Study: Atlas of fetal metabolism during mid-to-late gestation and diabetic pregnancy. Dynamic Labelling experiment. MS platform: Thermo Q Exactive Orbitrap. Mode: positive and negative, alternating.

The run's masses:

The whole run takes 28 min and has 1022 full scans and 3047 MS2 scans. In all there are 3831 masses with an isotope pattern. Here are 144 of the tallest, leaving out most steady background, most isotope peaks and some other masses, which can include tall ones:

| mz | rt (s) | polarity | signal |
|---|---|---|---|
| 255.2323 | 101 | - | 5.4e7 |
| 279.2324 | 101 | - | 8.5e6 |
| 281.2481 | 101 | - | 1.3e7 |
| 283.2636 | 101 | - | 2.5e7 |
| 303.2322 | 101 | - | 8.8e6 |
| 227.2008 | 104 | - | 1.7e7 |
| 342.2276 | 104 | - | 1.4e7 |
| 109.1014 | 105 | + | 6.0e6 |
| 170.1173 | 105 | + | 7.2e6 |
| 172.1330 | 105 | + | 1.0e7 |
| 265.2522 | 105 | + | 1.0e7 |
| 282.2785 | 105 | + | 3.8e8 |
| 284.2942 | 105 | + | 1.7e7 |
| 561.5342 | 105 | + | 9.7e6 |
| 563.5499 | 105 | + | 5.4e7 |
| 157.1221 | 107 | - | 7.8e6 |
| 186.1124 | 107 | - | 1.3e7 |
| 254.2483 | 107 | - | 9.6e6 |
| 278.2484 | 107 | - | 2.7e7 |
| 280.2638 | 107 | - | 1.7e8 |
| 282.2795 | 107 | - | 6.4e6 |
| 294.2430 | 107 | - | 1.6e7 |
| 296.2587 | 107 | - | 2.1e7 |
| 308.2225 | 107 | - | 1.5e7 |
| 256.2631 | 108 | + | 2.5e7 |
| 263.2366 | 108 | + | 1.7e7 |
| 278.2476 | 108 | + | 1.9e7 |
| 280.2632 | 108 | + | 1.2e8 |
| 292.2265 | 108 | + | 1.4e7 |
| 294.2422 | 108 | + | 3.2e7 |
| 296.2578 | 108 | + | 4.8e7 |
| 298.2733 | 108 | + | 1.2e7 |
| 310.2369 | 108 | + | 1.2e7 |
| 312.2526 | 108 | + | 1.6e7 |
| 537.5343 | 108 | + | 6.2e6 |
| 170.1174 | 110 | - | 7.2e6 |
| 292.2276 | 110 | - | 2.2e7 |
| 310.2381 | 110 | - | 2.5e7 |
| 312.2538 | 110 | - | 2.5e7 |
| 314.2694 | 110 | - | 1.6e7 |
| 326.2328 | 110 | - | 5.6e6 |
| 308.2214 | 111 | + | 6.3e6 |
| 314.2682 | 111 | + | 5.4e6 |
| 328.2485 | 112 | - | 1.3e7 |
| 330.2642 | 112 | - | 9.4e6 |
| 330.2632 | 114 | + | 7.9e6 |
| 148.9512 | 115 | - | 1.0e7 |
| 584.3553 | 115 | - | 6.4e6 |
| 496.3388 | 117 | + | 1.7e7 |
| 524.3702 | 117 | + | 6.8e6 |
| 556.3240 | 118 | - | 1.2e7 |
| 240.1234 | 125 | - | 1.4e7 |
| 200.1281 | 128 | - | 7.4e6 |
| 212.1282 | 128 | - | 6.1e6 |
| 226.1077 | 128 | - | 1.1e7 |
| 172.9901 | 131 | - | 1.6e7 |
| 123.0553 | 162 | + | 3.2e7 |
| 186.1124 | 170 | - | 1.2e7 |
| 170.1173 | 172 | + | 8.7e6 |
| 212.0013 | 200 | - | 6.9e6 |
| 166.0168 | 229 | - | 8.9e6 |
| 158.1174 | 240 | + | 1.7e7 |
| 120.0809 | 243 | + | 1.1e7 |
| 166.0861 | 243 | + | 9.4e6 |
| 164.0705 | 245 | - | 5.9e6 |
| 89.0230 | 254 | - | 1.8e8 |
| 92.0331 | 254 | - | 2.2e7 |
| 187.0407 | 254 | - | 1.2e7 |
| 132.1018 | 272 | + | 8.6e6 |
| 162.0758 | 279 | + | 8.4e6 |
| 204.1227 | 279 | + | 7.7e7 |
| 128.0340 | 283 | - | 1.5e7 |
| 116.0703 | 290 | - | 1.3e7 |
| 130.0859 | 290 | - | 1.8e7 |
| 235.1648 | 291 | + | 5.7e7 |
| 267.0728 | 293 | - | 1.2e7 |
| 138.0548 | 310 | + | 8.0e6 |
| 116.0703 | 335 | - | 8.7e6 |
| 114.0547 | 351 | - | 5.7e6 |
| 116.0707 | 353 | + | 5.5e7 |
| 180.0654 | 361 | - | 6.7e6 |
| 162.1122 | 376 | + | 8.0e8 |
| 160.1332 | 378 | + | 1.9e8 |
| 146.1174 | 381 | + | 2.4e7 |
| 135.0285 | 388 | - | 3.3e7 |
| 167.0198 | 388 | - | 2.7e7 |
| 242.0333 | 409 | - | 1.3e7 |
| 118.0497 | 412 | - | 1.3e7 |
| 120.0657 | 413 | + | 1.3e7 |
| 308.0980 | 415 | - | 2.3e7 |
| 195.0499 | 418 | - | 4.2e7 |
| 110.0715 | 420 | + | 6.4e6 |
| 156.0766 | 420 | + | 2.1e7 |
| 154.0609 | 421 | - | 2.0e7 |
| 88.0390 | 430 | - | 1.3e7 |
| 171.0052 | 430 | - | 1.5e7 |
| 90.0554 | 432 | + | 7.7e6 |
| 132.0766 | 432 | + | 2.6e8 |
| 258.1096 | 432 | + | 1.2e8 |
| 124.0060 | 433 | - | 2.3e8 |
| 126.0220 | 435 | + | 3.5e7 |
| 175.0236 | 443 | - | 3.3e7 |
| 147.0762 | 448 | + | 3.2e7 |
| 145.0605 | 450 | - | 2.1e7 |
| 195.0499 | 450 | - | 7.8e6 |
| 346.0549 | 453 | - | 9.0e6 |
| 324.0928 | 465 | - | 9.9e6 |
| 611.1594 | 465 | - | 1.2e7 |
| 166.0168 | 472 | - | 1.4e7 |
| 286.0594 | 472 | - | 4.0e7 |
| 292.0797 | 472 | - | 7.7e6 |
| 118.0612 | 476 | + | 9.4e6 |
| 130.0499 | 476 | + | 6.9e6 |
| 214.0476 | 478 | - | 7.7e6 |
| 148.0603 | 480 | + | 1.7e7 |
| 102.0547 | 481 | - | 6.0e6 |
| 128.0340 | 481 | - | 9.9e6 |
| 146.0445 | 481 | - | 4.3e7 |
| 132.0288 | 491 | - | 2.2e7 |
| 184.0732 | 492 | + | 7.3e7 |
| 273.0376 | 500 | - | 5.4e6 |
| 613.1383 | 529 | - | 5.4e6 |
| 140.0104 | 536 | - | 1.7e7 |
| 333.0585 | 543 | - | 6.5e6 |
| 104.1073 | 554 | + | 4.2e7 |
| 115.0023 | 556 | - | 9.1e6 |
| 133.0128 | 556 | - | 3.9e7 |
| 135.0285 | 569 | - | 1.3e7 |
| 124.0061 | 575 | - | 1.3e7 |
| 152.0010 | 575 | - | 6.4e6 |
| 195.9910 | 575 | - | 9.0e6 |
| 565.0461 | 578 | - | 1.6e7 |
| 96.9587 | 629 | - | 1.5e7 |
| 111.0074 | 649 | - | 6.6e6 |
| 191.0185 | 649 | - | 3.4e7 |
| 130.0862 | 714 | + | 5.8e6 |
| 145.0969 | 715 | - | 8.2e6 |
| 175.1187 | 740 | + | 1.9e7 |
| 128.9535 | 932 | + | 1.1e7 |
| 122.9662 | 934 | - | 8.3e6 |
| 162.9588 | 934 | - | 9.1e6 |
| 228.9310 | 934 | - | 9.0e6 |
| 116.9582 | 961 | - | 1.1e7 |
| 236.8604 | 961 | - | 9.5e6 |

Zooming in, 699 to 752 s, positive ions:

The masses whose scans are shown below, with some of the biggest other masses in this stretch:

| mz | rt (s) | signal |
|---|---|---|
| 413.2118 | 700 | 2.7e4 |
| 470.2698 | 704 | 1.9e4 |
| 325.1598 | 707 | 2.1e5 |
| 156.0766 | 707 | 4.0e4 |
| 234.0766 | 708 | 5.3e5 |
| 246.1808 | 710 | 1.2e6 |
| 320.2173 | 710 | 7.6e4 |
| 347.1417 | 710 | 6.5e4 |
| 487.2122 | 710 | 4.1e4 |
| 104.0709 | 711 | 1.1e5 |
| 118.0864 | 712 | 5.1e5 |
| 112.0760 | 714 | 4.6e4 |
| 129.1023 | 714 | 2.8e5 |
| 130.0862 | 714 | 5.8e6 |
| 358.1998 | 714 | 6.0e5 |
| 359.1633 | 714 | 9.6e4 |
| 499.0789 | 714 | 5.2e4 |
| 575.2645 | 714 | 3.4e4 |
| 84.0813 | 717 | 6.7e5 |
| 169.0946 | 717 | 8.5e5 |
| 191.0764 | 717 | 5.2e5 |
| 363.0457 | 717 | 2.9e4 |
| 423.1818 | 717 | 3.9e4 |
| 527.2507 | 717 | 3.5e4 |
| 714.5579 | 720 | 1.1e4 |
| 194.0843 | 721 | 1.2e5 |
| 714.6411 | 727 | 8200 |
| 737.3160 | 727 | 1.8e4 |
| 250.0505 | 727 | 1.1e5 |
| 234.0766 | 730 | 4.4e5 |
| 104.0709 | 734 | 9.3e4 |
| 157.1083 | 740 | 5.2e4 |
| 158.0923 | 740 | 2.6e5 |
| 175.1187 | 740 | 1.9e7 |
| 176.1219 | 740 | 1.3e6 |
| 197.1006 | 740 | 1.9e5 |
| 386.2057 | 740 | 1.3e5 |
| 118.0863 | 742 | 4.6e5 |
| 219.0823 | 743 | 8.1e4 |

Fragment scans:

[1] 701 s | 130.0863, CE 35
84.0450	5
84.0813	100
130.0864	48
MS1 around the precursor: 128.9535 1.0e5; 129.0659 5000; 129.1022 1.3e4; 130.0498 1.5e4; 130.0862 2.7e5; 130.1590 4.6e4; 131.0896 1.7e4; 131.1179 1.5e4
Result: Ion C6H12NO2+, likely [M+H]+ of C6H11NO2; structure open. Confidence 0.77.
Peak assignments: 84.0450 = C4H6NO+ (loss of C2H6O); 84.0813 = C5H10N+ (loss of CH2O2); 130.0864 = C6H12NO2+ precursor
Chance of each structure for C6H11NO2 [M+H]+: Pipecolic acid, O=C(O)C1CCCCN1: 10%; none of these: 90%

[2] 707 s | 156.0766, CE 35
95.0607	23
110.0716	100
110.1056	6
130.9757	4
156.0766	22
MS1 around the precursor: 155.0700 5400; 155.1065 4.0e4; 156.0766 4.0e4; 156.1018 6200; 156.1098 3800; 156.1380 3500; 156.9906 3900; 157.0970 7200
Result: Ion C6H10N3O2+, likely [M+H]+ of C6H9N3O2; structure open. Confidence 0.72.
Peak assignments: 95.0607 = C5H7N2+ (loss of CH3NO2); 110.0716 = C5H8N3+ (loss of CH2O2); 156.0766 = C6H10N3O2+ precursor
Chance of each structure for C6H9N3O2 [M+H]+: histidine, NC(Cc1c[nH]cn1)C(=O)O: 38%; 3-Imidazolyl-alanine, NC(Cc1ncc[nH]1)C(=O)O: 8%; Cc1ncc(N)n1CC(=O)O (in silico): 3%; none of these: 51%

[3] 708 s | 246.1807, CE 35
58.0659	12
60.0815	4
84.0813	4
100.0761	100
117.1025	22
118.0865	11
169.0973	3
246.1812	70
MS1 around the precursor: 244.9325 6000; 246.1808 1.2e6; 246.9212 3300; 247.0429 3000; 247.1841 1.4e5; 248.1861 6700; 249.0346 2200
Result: Ion C11H24N3O3+, likely [M]+ of C11H24N3O3; structure open. Confidence 0.71.
Peak assignments: 58.0659 = C3H8N+ (loss of C8H16N2O3); 100.0761 = C5H10NO+ (loss of C6H14N2O2); 117.1025 = C5H13N2O+ (loss of C6H11NO2); 118.0865 = C5H12NO2+ (loss of C6H12N2O); 246.1812 = C11H24N3O3+ precursor
Chance of each structure for C11H24N3O3 [M]+: C[N+](C)(C)CC(=O)NCCCCC(N)C(=O)O: 22%; C[N+](C)(C)CC(=O)NC(CCCCN)C(=O)O (in silico): 12%; none of these: 66%

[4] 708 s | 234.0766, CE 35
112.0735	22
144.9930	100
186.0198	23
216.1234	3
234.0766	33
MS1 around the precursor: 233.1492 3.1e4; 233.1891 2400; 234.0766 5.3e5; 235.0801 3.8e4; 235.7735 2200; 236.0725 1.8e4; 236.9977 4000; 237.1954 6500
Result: Tentatively C[N+](C)(CCO)CCCS(=O)(=O)[O-] (C7H17NO4S, [M+Na]+). Confidence 0.53. Likely class: Organic sulfonic acids and derivatives.
Peak assignments: 112.0735 = C4H11NNaO+ (loss of C3H6O3S); 144.9930 = C3H6NaO3S+ (loss of C4H11NO); 234.0766 = C7H17NNaO4S+ precursor
Chance of each structure for C7H17NO4S [M+Na]+: C[N+](C)(CCO)CCCS(=O)(=O)[O-]: 53%; none of these: 47%

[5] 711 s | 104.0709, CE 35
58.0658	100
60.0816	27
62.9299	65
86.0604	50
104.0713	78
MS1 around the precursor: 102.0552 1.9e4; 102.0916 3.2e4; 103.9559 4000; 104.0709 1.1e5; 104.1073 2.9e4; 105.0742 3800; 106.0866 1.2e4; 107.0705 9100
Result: Ion C4H10NO2+, likely [M+H]+ of C4H9NO2; structure open. Confidence 0.84.
Peak assignments: 58.0658 = C3H8N+ (loss of CH2O2); 60.0816 = C3H10N+ (loss of CO2); 86.0604 = C4H8NO+ (loss of H2O); 104.0713 = C4H10NO2+ precursor

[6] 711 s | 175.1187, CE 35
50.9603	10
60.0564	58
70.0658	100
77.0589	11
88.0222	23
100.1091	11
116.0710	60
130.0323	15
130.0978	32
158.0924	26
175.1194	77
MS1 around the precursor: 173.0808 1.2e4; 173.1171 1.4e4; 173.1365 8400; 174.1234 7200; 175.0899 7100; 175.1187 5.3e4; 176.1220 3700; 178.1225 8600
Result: Putatively Arginine (C6H14N4O2, [M+H]+): N=C(N)NCCCC(N)C(=O)O.
Peak assignments: 70.0658 = C4H8N+ (loss of C2H7N3O2); 116.0710 = C5H10NO2+ (loss of CH5N3); 130.0978 = C5H12N3O+ (loss of CH3NO); 158.0924 = C6H12N3O2+ (loss of NH3); 175.1194 = C6H15N4O2+ precursor

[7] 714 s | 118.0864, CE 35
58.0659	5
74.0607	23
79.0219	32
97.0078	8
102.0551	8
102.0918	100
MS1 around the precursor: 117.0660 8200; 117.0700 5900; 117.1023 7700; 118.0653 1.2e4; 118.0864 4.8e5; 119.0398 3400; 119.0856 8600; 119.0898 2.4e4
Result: The ion is C5H12NO2+.

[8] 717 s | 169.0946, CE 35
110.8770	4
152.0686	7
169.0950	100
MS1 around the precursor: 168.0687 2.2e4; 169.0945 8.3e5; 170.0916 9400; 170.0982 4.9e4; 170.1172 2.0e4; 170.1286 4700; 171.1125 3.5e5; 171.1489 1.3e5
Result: Ion formula probably C6H14N2NaO2+. A better scan would help confirm this. Confidence 0.75.
Peak assignments: 152.0686 = C6H11NNaO2+ (loss of NH3); 169.0950 = C6H14N2NaO2+ precursor

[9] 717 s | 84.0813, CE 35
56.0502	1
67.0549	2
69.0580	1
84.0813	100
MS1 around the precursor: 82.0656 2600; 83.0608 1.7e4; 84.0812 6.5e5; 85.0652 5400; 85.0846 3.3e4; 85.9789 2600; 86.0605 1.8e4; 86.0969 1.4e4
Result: This mass peaks at the same time as that of scan 1, which has this ion among its fragments, so it may be a piece formed before the scan. Going by this scan only: Ion C5H10N+, likely [M+H]+ of C5H9N; structure open. Confidence 0.81.
Peak assignments: 56.0502 = C3H6N+ (loss of C2H4); 67.0549 = C5H7+ (loss of NH3); 84.0813 = C5H10N+ precursor

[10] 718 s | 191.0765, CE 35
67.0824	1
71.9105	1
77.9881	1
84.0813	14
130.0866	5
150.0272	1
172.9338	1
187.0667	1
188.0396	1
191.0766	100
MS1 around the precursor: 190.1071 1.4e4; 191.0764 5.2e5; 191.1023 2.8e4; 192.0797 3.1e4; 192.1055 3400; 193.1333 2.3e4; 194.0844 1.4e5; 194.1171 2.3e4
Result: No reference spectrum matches. No formula scored well.

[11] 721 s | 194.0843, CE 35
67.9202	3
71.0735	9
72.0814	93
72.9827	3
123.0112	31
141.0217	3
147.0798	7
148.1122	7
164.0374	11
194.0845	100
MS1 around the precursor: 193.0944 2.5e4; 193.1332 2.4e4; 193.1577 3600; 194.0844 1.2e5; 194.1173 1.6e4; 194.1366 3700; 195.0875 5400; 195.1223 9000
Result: Ion formula probably C7H16NO3S+. Confidence 0.77.
Peak assignments: 72.0814 = C4H10N+ (loss of C3H6O3S); 123.0112 = C3H7O3S+ (loss of C4H9N); 164.0374 = C5H10NO3S+ (loss of C2H6); 194.0845 = C7H16NO3S+ precursor

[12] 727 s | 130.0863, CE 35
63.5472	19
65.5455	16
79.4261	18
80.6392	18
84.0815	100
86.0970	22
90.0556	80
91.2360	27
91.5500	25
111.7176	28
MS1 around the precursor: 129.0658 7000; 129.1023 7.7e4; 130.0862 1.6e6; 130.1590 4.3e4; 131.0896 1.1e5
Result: The ion is C6H12NO2+. Confidence 0.99.
Peak assignments: 84.0815 = C5H10N+ (loss of CH2O2); 86.0970 = C5H12N+ (loss of CO2); 90.0556 = C3H8NO2+ (loss of C3H4)
Chance of each structure for C6H11NO2 [M+H]+: 2-(prop-1-en-2-ylamino)propanoic acid, C=C(C)NC(C)C(=O)O: 9%; 2-(propan-2-ylideneamino)propanoic acid, CC(C)=NC(C)C(=O)O (in silico): 3%; none of these: 88%

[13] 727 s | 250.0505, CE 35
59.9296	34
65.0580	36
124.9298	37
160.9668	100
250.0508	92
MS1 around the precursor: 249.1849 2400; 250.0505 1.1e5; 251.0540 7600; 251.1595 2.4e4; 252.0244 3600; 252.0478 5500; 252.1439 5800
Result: Likely inorganic or metal-containing ion. Confidence 0.65.

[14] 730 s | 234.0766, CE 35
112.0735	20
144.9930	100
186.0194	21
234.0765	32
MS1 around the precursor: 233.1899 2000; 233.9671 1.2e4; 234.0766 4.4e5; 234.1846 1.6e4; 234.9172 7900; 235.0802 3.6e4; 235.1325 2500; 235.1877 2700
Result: Tentatively C[N+](C)(CCO)CCCS(=O)(=O)[O-] (C7H17NO4S, [M+Na]+). Confidence 0.52.
Peak assignments: 112.0735 = C4H11NNaO+ (loss of C3H6O3S); 144.9930 = C3H6NaO3S+ (loss of C4H11NO); 234.0765 = C7H17NNaO4S+ precursor
Chance of each structure for C7H17NO4S [M+Na]+: C[N+](C)(CCO)CCCS(=O)(=O)[O-]: 52%; none of these: 48%

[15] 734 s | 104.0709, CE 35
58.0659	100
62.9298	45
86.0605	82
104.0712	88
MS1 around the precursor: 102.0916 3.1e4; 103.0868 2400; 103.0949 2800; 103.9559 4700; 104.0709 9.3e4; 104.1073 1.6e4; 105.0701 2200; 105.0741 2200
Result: Ion formula probably C4H10NO2+. Confidence 0.84.
Peak assignments: 58.0659 = C3H8N+ (loss of CH2O2); 86.0605 = C4H8NO+ (loss of H2O); 104.0712 = C4H10NO2+ precursor
Chance of each structure for C4H9NO2 [M+H]+: 1-amino-1-hydroxybutan-2-one, CCC(=O)C(N)O: 23%; N-(2-hydroxypropan-2-yl)formamide, CC(C)(O)NC=O: 5%; none of these: 72%

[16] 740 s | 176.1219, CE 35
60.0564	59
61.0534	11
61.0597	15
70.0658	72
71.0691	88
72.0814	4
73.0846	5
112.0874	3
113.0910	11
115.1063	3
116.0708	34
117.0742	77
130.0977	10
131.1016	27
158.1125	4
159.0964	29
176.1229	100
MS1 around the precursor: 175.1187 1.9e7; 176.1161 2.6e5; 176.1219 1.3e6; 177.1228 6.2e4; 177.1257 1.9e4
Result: The ion is C6H15N4O2+. The selected precursor is its M+1 isotope peak.

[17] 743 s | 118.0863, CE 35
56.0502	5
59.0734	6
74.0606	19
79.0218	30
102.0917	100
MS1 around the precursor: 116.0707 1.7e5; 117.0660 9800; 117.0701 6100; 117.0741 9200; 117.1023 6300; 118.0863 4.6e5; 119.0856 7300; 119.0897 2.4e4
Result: The ion is C5H12NO2+.

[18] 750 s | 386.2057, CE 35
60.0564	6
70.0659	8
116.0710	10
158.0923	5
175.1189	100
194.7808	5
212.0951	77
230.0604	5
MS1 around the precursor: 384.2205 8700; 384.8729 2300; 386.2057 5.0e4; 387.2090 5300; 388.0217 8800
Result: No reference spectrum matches. No formula scored well. Small ions: 116.0710 C5H10NO2+, 70.0659 C4H8N+.

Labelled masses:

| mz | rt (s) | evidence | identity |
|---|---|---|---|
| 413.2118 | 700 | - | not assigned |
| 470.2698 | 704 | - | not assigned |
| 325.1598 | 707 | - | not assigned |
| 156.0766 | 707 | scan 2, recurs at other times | probably C6H9N3O2 [M+H]+ (perhaps background, or a peak's tail) |
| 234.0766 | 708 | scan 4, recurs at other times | tentatively C[N+](C)(CCO)CCCS(=O)(=O)[O-], C7H17NO4S [M+Na]+, usually a lab contaminant (perhaps background, or a peak's tail) |
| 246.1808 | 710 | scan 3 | probably C11H24N3O3 [M]+ |
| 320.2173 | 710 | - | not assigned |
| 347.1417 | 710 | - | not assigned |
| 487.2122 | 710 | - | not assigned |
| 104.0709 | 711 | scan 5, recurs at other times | probably C4H9NO2 [M+H]+ (perhaps background, or a peak's tail) |
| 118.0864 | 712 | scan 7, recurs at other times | probably C5H12NO2+ (perhaps background, or a peak's tail) |
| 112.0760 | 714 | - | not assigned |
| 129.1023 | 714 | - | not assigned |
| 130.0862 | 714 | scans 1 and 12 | probably C6H11NO2 [M+H]+ |
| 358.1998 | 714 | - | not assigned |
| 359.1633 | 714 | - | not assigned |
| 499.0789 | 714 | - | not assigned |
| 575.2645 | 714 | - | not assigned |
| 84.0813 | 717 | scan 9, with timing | C5H10N+, probably an in-source fragment of the molecule that gives 130.0862 (C6H11NO2) |
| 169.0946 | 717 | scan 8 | tentatively C6H14N2NaO2+ |
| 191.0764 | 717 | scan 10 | not assigned |
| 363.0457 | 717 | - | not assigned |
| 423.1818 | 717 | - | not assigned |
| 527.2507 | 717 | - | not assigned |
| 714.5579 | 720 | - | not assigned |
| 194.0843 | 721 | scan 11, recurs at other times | tentatively C7H16NO3S+ (perhaps background, or a peak's tail) |
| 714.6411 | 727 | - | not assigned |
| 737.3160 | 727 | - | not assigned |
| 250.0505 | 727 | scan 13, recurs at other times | probably an inorganic or metal-containing ion (perhaps background, or a peak's tail) |
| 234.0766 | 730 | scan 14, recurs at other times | tentatively C[N+](C)(CCO)CCCS(=O)(=O)[O-], C7H17NO4S [M+Na]+, usually a lab contaminant (perhaps background, or a peak's tail) |
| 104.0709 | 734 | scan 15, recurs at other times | tentatively C4H10NO2+ (perhaps background, or a peak's tail) |
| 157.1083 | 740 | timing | probably [M+H-H2O]+ of the molecule that gives 175.1187 (putatively Arginine) |
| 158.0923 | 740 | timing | probably [M+H-NH3]+ of the molecule that gives 175.1187 (putatively Arginine) |
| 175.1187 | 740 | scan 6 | putatively Arginine, C6H14N4O2 [M+H]+ |
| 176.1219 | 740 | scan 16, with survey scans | probably an isotope peak of 175.1187 |
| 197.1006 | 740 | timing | probably [M+Na]+ of the molecule that gives 175.1187 (putatively Arginine) |
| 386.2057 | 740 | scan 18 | not assigned |
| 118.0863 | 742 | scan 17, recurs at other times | probably C5H12NO2+ (perhaps background, or a peak's tail) |
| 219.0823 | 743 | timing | probably [M+2Na-H]+ of the molecule that gives 175.1187 (putatively Arginine) |

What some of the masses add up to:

- At 714 s, 2 masses probably come from one molecule, C6H11NO2: 130.0862 [M+H]+ and 84.0813 fragment.
- At 740 s, 5 masses probably come from one molecule, putatively Arginine (C6H14N4O2): 175.1187 [M+H]+, 197.1006 [M+Na]+, 157.1083 [M+H-H2O]+, 219.0823 [M+2Na-H]+ and 158.0923 [M+H-NH3]+.